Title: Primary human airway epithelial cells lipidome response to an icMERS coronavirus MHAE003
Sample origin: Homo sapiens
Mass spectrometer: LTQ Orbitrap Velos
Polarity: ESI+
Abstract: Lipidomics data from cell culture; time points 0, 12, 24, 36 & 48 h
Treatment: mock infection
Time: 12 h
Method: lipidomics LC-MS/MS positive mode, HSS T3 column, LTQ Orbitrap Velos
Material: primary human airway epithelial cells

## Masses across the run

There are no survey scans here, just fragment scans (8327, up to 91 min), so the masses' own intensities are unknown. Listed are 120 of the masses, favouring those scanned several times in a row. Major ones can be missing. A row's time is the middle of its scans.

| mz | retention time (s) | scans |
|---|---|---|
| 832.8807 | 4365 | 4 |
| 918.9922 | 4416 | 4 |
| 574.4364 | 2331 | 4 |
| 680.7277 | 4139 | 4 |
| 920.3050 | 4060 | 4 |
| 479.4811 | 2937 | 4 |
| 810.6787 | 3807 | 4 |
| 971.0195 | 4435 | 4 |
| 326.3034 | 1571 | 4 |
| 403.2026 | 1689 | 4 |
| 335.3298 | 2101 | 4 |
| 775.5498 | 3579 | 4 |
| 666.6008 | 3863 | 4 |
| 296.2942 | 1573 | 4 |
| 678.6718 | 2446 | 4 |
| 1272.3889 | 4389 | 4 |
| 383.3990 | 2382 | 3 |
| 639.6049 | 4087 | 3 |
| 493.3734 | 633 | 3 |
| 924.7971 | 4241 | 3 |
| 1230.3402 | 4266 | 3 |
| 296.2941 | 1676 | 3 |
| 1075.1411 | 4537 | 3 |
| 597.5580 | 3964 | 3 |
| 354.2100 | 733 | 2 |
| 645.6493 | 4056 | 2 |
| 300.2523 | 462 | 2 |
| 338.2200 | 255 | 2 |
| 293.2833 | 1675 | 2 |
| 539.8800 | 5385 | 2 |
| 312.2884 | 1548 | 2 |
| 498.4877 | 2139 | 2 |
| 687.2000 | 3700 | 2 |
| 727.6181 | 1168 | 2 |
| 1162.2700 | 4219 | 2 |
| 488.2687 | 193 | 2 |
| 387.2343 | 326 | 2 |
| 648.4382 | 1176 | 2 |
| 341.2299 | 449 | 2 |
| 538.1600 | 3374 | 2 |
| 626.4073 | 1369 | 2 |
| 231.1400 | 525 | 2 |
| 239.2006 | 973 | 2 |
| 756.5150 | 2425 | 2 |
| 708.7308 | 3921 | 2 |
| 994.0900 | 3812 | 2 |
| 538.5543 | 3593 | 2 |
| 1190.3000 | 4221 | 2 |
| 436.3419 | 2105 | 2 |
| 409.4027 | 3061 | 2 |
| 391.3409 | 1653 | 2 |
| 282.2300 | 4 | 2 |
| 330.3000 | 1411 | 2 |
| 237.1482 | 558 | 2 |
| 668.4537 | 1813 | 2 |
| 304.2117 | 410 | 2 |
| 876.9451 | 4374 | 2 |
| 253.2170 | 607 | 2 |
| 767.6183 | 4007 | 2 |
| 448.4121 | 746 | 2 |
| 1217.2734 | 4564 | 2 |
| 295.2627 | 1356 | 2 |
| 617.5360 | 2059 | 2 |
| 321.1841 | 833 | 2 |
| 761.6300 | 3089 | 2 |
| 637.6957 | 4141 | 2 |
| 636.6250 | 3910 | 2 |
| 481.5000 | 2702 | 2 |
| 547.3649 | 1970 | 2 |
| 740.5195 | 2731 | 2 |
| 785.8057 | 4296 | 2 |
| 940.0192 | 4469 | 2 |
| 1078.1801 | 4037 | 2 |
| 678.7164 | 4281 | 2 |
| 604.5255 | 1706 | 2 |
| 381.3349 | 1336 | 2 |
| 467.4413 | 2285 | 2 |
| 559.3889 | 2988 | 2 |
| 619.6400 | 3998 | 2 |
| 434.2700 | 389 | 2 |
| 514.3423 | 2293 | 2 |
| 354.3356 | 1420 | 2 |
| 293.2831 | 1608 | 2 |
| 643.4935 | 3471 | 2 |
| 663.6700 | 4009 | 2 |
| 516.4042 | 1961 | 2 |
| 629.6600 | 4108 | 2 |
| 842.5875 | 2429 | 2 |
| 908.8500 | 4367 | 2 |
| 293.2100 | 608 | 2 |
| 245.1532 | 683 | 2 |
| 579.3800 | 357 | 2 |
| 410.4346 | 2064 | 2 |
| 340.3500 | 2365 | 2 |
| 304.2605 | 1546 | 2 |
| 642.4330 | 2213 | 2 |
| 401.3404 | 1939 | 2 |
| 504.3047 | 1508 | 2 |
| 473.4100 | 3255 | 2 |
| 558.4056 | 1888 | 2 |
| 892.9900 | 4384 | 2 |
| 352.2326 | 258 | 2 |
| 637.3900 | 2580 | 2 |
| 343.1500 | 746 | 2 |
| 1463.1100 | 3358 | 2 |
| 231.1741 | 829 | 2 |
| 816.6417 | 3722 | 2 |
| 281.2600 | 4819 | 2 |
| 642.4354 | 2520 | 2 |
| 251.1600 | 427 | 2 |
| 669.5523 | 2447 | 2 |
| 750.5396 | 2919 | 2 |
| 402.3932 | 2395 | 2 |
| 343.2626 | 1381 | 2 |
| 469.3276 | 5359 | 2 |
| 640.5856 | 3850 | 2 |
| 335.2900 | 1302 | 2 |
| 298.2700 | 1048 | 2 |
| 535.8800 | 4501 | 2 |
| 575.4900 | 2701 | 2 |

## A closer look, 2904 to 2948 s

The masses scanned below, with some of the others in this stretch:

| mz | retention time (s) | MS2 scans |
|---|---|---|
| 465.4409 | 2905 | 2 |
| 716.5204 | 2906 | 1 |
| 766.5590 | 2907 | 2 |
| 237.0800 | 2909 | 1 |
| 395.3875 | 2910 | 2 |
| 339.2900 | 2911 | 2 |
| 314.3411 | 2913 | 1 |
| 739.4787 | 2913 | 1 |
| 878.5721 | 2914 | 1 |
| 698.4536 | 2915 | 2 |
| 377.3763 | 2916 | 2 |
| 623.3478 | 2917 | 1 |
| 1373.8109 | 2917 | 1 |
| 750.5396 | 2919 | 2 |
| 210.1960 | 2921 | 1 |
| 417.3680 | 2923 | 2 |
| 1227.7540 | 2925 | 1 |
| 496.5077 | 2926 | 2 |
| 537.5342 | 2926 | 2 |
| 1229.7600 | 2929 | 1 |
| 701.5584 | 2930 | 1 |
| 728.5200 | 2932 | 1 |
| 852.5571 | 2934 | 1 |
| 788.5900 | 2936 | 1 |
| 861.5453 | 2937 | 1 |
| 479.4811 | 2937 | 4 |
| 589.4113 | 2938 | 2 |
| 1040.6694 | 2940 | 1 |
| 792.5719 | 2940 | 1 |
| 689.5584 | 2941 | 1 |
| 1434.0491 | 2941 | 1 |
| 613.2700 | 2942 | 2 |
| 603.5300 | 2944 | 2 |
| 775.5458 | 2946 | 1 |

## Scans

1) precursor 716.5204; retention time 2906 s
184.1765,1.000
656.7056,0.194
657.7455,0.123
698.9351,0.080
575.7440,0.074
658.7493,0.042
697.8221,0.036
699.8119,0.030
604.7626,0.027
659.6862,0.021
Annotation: Best ion formula, uncertain: C39H75NO8P+. Some main peaks are unassigned, so the spectrum may be mixed.

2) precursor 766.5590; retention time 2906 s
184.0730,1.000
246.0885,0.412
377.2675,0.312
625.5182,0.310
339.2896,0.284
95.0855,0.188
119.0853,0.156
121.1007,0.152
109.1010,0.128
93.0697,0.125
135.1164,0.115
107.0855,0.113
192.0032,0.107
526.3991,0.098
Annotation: Best ion formula, uncertain: C40H81NO10P+. A better scan would help confirm this. Confidence 0.72.
Annotated peaks: 93.0697: C7H9+; 95.0855: C7H11+; 107.0855: C8H11+; 109.1010: C8H13+; 119.0853: C9H11+; 121.1007: C9H13+; 135.1164: C10H15+; 184.0730: C5H15NO4P+; 246.0885: C10H17NO4P+; 339.2896: C21H39O3+; 377.2675: C23H37O4+

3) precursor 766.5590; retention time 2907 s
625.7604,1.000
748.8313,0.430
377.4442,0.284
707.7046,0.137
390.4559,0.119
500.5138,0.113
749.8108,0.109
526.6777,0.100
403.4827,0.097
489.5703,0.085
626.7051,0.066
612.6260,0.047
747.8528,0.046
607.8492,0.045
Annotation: Best ion formula, uncertain: C40H81NO10P+. A better scan would help confirm this. Some main peaks are unassigned, so the spectrum may be mixed.

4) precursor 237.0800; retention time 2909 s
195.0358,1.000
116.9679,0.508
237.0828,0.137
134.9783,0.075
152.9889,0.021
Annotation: Reads as inorganic or metal-containing ion. Confidence 0.93.

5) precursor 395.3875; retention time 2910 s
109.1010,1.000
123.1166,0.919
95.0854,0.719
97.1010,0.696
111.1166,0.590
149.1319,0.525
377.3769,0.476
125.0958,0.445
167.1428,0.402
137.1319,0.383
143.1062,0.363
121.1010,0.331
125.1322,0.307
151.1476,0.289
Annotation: C26H51O2+; most likely C26H50O2 as [M+H]+. No structure assigned. Confidence 0.76.
Annotated peaks: 95.0854: C7H11+; 97.1010: C7H13+; 109.1010: C8H13+; 111.1166: C8H15+; 121.1010: C9H13+; 123.1166: C9H15+; 125.0958: C8H13O+; 125.1322: C9H17+; 137.1319: C10H17+; 143.1062: C8H15O2+; 149.1319: C11H17+; 151.1476: C11H19+; 167.1428: C11H19O+; 377.3769: C26H49O+

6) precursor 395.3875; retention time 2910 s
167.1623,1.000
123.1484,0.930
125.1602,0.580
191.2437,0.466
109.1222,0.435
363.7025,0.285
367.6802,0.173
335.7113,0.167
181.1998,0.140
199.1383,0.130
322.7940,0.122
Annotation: The ion is C26H51O2+. A better scan would help confirm this. Some main peaks are unassigned, so the spectrum may be mixed.

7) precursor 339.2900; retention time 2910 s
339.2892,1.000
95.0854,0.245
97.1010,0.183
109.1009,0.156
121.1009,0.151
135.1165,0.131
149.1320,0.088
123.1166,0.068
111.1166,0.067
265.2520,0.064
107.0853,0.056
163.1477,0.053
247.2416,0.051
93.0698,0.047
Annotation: The ion is C21H39O3+. Confidence 1.00.
Annotated peaks: 93.0698: C7H9+; 95.0854: C7H11+; 97.1010: C7H13+; 107.0853: C8H11+; 109.1009: C8H13+; 111.1166: C8H15+; 121.1009: C9H13+; 123.1166: C9H15+; 135.1165: C10H15+; 149.1320: C11H17+; 163.1477: C12H19+; 247.2416: C18H31+; 265.2520: C18H33O+; 339.2892: C21H39O3+ precursor

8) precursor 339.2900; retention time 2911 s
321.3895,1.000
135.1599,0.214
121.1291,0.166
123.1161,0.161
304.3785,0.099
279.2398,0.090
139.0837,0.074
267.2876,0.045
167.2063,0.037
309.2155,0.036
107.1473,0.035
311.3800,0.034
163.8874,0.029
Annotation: The ion is C21H39O3+. A better scan would help confirm this. Some main peaks are unassigned, so the spectrum may be mixed.

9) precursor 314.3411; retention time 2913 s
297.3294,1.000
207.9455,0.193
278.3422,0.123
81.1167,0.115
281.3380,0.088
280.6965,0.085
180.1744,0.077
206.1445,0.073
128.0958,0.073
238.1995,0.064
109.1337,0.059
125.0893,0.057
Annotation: Best ion formula, uncertain: C20H44NO+. A better scan would help confirm this. Some main peaks are unassigned, so the spectrum may be mixed.

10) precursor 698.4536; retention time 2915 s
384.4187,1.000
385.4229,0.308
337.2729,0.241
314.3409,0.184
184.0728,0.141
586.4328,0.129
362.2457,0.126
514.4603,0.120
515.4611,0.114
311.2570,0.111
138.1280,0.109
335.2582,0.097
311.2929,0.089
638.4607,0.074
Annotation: Small ions: 138.1280 C9H16N+.

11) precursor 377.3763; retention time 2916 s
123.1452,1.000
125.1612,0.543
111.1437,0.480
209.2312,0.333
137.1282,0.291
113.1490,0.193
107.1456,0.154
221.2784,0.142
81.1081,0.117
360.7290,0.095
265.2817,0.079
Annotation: Best ion formula, uncertain: C26H49O+. A better scan would help confirm this. Some main peaks are unassigned, so the spectrum may be mixed.

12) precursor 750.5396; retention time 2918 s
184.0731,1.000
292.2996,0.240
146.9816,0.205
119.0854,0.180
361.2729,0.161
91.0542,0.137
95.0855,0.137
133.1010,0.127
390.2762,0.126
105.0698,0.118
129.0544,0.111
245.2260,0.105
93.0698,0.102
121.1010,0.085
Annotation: The ion is C43H77NO7P+. Confidence 0.99.
Annotated peaks: 91.0542: C7H7+; 93.0698: C7H9+; 95.0855: C7H11+; 105.0698: C8H9+; 119.0854: C9H11+; 121.1010: C9H13+; 129.0544: C6H9O3+; 133.1010: C10H13+; 184.0731: C5H15NO4P+; 245.2260: C18H29+; 292.2996: C20H38N+; 361.2729: C23H37O3+

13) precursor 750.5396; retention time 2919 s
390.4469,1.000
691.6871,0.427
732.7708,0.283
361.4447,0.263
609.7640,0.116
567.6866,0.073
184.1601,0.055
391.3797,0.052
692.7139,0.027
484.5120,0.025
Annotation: Best ion formula, uncertain: C43H77NO7P+. Some main peaks are unassigned, so the spectrum may be mixed.

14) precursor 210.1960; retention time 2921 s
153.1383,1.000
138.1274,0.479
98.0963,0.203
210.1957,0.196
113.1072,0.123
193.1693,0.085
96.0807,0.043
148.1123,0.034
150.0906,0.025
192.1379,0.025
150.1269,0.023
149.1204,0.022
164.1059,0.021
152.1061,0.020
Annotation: C12H24N3+; most likely C12H23N3 as [M+H]+. No structure assigned. Confidence 0.85.
Annotated peaks: 96.0807: C6H10N+; 98.0963: C6H12N+; 113.1072: C6H13N2+; 138.1274: C9H16N+; 153.1383: C9H17N2+; 193.1693: C12H21N2+; 210.1957: C12H24N3+ precursor

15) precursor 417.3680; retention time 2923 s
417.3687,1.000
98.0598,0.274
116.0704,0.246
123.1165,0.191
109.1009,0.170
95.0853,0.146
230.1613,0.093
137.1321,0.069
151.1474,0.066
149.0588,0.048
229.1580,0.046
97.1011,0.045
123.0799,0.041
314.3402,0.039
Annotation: Formula candidates: C23H49N2O4+ 0.36. Small ions: 151.1474 C11H19+, 137.1321 C10H17+, 123.1165 C9H15+, 116.0704 C5H10NO2+, 109.1009 C8H13+, 97.1011 C7H13+, 95.0853 C7H11+.

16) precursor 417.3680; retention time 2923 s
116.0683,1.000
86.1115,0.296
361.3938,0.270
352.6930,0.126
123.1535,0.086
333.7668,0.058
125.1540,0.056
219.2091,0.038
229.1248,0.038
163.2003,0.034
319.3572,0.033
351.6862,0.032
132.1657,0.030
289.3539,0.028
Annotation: Best ion formula, uncertain: C26H50NaO2+. This ion alone may not settle the call. Some main peaks are unassigned, so the spectrum may be mixed.

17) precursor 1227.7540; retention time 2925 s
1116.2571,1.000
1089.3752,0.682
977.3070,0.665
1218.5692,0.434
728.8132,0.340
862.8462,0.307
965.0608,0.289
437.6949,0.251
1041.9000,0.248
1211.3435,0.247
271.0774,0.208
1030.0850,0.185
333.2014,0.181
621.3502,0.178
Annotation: Best ion formula, uncertain: C60H111N2O23+. This ion alone may not settle the call. Some main peaks are unassigned, so the spectrum may be mixed.

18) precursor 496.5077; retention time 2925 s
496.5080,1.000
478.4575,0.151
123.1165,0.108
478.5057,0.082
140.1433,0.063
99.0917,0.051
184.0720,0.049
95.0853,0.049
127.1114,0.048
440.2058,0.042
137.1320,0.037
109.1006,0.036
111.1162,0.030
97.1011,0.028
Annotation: Small ions: 140.1433 C9H18N+, 137.1320 C10H17+, 123.1165 C9H15+, 111.1162 C8H15+, 109.1006 C8H13+, 99.0917 C5H11N2+, 97.1011 C7H13+, 95.0853 C7H11+.

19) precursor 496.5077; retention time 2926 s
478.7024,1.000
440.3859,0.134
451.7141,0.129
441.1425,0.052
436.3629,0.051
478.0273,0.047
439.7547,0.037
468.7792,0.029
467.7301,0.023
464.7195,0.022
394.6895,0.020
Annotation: Best ion formula, uncertain: C32H66NO2+. A better scan would help confirm this.

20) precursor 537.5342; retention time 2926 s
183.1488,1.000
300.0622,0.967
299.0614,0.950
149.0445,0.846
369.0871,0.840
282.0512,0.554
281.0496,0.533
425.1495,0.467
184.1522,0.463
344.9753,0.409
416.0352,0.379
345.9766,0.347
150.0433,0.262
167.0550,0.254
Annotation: Not annotated.

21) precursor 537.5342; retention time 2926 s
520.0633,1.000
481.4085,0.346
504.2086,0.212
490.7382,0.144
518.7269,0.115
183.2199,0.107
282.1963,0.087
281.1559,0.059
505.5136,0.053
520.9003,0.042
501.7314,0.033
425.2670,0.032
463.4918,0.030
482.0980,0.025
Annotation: Best ion formula, uncertain: C34H69N2O2+. A better scan would help confirm this.

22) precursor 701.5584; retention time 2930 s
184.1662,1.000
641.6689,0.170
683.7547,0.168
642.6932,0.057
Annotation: Best ion formula, uncertain: C39H78N2O6P+. Some main peaks are unassigned, so the spectrum may be mixed.

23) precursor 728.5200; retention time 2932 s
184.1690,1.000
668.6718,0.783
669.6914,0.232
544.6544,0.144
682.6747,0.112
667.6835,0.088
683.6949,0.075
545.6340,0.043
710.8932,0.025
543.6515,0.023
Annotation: Best ion formula, uncertain: C40H75NO8P+. Some main peaks are unassigned, so the spectrum may be mixed.

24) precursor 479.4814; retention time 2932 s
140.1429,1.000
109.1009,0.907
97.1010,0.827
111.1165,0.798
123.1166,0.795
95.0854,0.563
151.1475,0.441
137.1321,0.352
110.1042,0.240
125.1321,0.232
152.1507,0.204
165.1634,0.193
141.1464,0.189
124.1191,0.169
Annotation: Small ions: 165.1634 C12H21+, 151.1475 C11H19+, 140.1429 C9H18N+, 137.1321 C10H17+, 125.1321 C9H17+, 123.1166 C9H15+, 111.1165 C8H15+, 109.1009 C8H13+, 97.1010 C7H13+, 95.0854 C7H11+.

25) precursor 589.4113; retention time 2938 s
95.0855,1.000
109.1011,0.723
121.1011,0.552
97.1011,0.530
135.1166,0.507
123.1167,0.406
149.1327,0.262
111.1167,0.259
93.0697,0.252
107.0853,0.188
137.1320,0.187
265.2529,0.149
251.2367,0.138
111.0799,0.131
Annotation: Formula candidates: C32H61O7S+ 0.17; C35H57O7+ 0.10. Small ions: 149.1327 C11H17+, 137.1320 C10H17+, 135.1166 C10H15+, 123.1167 C9H15+, 121.1011 C9H13+, 111.1167 C8H15+, 109.1011 C8H13+, 107.0853 C8H11+, 97.1011 C7H13+, 95.0855 C7H11+, 93.0697 C7H9+.

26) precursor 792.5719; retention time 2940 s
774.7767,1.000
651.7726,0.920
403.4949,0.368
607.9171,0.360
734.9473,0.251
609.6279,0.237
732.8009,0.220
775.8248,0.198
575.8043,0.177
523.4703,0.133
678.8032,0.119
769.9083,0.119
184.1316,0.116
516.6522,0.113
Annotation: Best ion formula, uncertain: C42H83NO10P+. Some main peaks are unassigned, so the spectrum may be mixed.

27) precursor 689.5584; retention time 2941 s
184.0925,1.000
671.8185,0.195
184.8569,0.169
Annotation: Best ion formula, uncertain: C38H78N2O6P+. A better scan would help confirm this. Some main peaks are unassigned, so the spectrum may be mixed.

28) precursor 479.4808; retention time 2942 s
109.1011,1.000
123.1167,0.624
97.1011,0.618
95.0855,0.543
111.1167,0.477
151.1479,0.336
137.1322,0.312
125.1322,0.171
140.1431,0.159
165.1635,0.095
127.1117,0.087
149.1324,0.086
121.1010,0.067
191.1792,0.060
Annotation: Tentatively the lipid FA 32:1 (C32H62O2, [M+H]+). A better scan would help confirm this. Confidence 0.57.
Annotated peaks: 95.0855: C7H11+; 97.1011: C7H13+; 109.1011: C8H13+; 111.1167: C8H15+; 121.1010: C9H13+; 123.1167: C9H15+; 125.1322: C9H17+; 127.1117: C8H15O+; 137.1322: C10H17+; 149.1324: C11H17+; 151.1479: C11H19+; 165.1635: C12H21+; 191.1792: C14H23+

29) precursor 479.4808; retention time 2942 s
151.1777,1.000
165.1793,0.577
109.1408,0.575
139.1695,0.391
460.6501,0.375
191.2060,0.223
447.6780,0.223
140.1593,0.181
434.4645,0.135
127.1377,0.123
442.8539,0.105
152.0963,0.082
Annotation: Best ion formula, uncertain: C32H63O2+. A better scan would help confirm this. Some main peaks are unassigned, so the spectrum may be mixed.

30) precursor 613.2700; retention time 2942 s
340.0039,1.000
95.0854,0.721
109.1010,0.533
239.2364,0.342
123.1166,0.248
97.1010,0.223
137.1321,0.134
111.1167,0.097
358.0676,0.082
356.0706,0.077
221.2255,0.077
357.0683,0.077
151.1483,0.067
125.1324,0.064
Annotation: Small ions: 151.1483 C11H19+, 137.1321 C10H17+, 125.1324 C9H17+, 123.1166 C9H15+, 111.1167 C8H15+, 109.1010 C8H13+, 97.1010 C7H13+, 95.0854 C7H11+.

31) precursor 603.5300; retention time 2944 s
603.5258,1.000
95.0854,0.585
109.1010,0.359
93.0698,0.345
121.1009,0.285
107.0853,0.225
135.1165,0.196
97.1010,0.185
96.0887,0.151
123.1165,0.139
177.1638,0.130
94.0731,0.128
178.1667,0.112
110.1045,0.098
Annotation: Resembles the [M+H-H2O]+ spectrum of DG 34:1 (m/z 577.5190); the precursor differs by +C2H2. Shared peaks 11, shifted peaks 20. Ion formula C39H71O4+. The formula is firmer than the structure.
Annotated peaks: 93.0698: C7H9+; 95.0854: C7H11+; 97.1010: C7H13+; 107.0853: C8H11+; 109.1010: C8H13+; 121.1009: C9H13+; 123.1165: C9H15+; 135.1165: C10H15+; 177.1638: C13H21+

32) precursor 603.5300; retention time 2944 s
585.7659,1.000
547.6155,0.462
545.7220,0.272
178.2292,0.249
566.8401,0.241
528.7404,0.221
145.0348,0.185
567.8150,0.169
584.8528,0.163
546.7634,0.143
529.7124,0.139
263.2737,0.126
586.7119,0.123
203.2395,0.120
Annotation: Reads as inorganic or metal-containing ion. Confidence 0.65.

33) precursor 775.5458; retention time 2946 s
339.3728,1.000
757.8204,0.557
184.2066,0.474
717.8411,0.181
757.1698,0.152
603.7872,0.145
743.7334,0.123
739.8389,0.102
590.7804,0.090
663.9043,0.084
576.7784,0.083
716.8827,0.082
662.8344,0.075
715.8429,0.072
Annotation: Best ion formula, uncertain: C42H80O10P+. A better scan would help confirm this. Some main peaks are unassigned, so the spectrum may be mixed.

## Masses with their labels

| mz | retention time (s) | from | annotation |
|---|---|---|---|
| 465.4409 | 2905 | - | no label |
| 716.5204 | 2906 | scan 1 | tentatively C39H75NO8P+ (the spectrum may be mixed) |
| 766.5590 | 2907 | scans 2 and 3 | tentatively C40H81NO10P+ |
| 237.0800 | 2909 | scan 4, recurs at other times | probably an inorganic or metal-containing ion (perhaps background, or a peak's tail) |
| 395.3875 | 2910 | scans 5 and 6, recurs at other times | probably C26H50O2 [M+H]+ (perhaps background, or a peak's tail) |
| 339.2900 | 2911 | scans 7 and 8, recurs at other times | C21H39O3+ (perhaps background, or a peak's tail) |
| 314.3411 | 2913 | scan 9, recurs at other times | tentatively C20H44NO+ (the spectrum may be mixed) (perhaps background, or a peak's tail) |
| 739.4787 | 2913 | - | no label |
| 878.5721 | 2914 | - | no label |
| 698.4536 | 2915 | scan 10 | no label |
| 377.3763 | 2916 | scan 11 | tentatively C26H49O+ (the spectrum may be mixed) |
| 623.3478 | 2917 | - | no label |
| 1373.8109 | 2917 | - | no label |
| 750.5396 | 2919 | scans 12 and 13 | C43H77NO7P+ |
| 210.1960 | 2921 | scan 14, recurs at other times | probably C12H23N3 [M+H]+ (perhaps background, or a peak's tail) |
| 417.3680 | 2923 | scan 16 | tentatively C26H50NaO2+ (the spectrum may be mixed) |
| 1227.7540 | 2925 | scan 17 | tentatively C60H111N2O23+ (the spectrum may be mixed) |
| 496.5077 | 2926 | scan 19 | tentatively C32H66NO2+ |
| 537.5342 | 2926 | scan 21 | tentatively C34H69N2O2+ |
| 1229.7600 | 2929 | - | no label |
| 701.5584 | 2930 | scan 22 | tentatively C39H78N2O6P+ (the spectrum may be mixed) |
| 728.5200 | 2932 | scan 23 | tentatively C40H75NO8P+ (the spectrum may be mixed) |
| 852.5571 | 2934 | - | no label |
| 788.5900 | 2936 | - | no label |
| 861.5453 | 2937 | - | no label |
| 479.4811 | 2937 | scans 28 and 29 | tentatively FA 32:1, C32H62O2 [M+H]+ |
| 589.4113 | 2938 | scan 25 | no label |
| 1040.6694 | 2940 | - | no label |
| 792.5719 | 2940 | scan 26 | tentatively C42H83NO10P+ (the spectrum may be mixed) |
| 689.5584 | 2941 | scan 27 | tentatively C38H78N2O6P+ (the spectrum may be mixed) |
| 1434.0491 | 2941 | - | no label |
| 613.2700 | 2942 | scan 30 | no label |
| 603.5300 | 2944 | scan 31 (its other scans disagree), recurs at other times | C39H71O4+ (perhaps background, or a peak's tail) |
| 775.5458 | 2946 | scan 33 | tentatively C42H80O10P+ (the spectrum may be mixed) |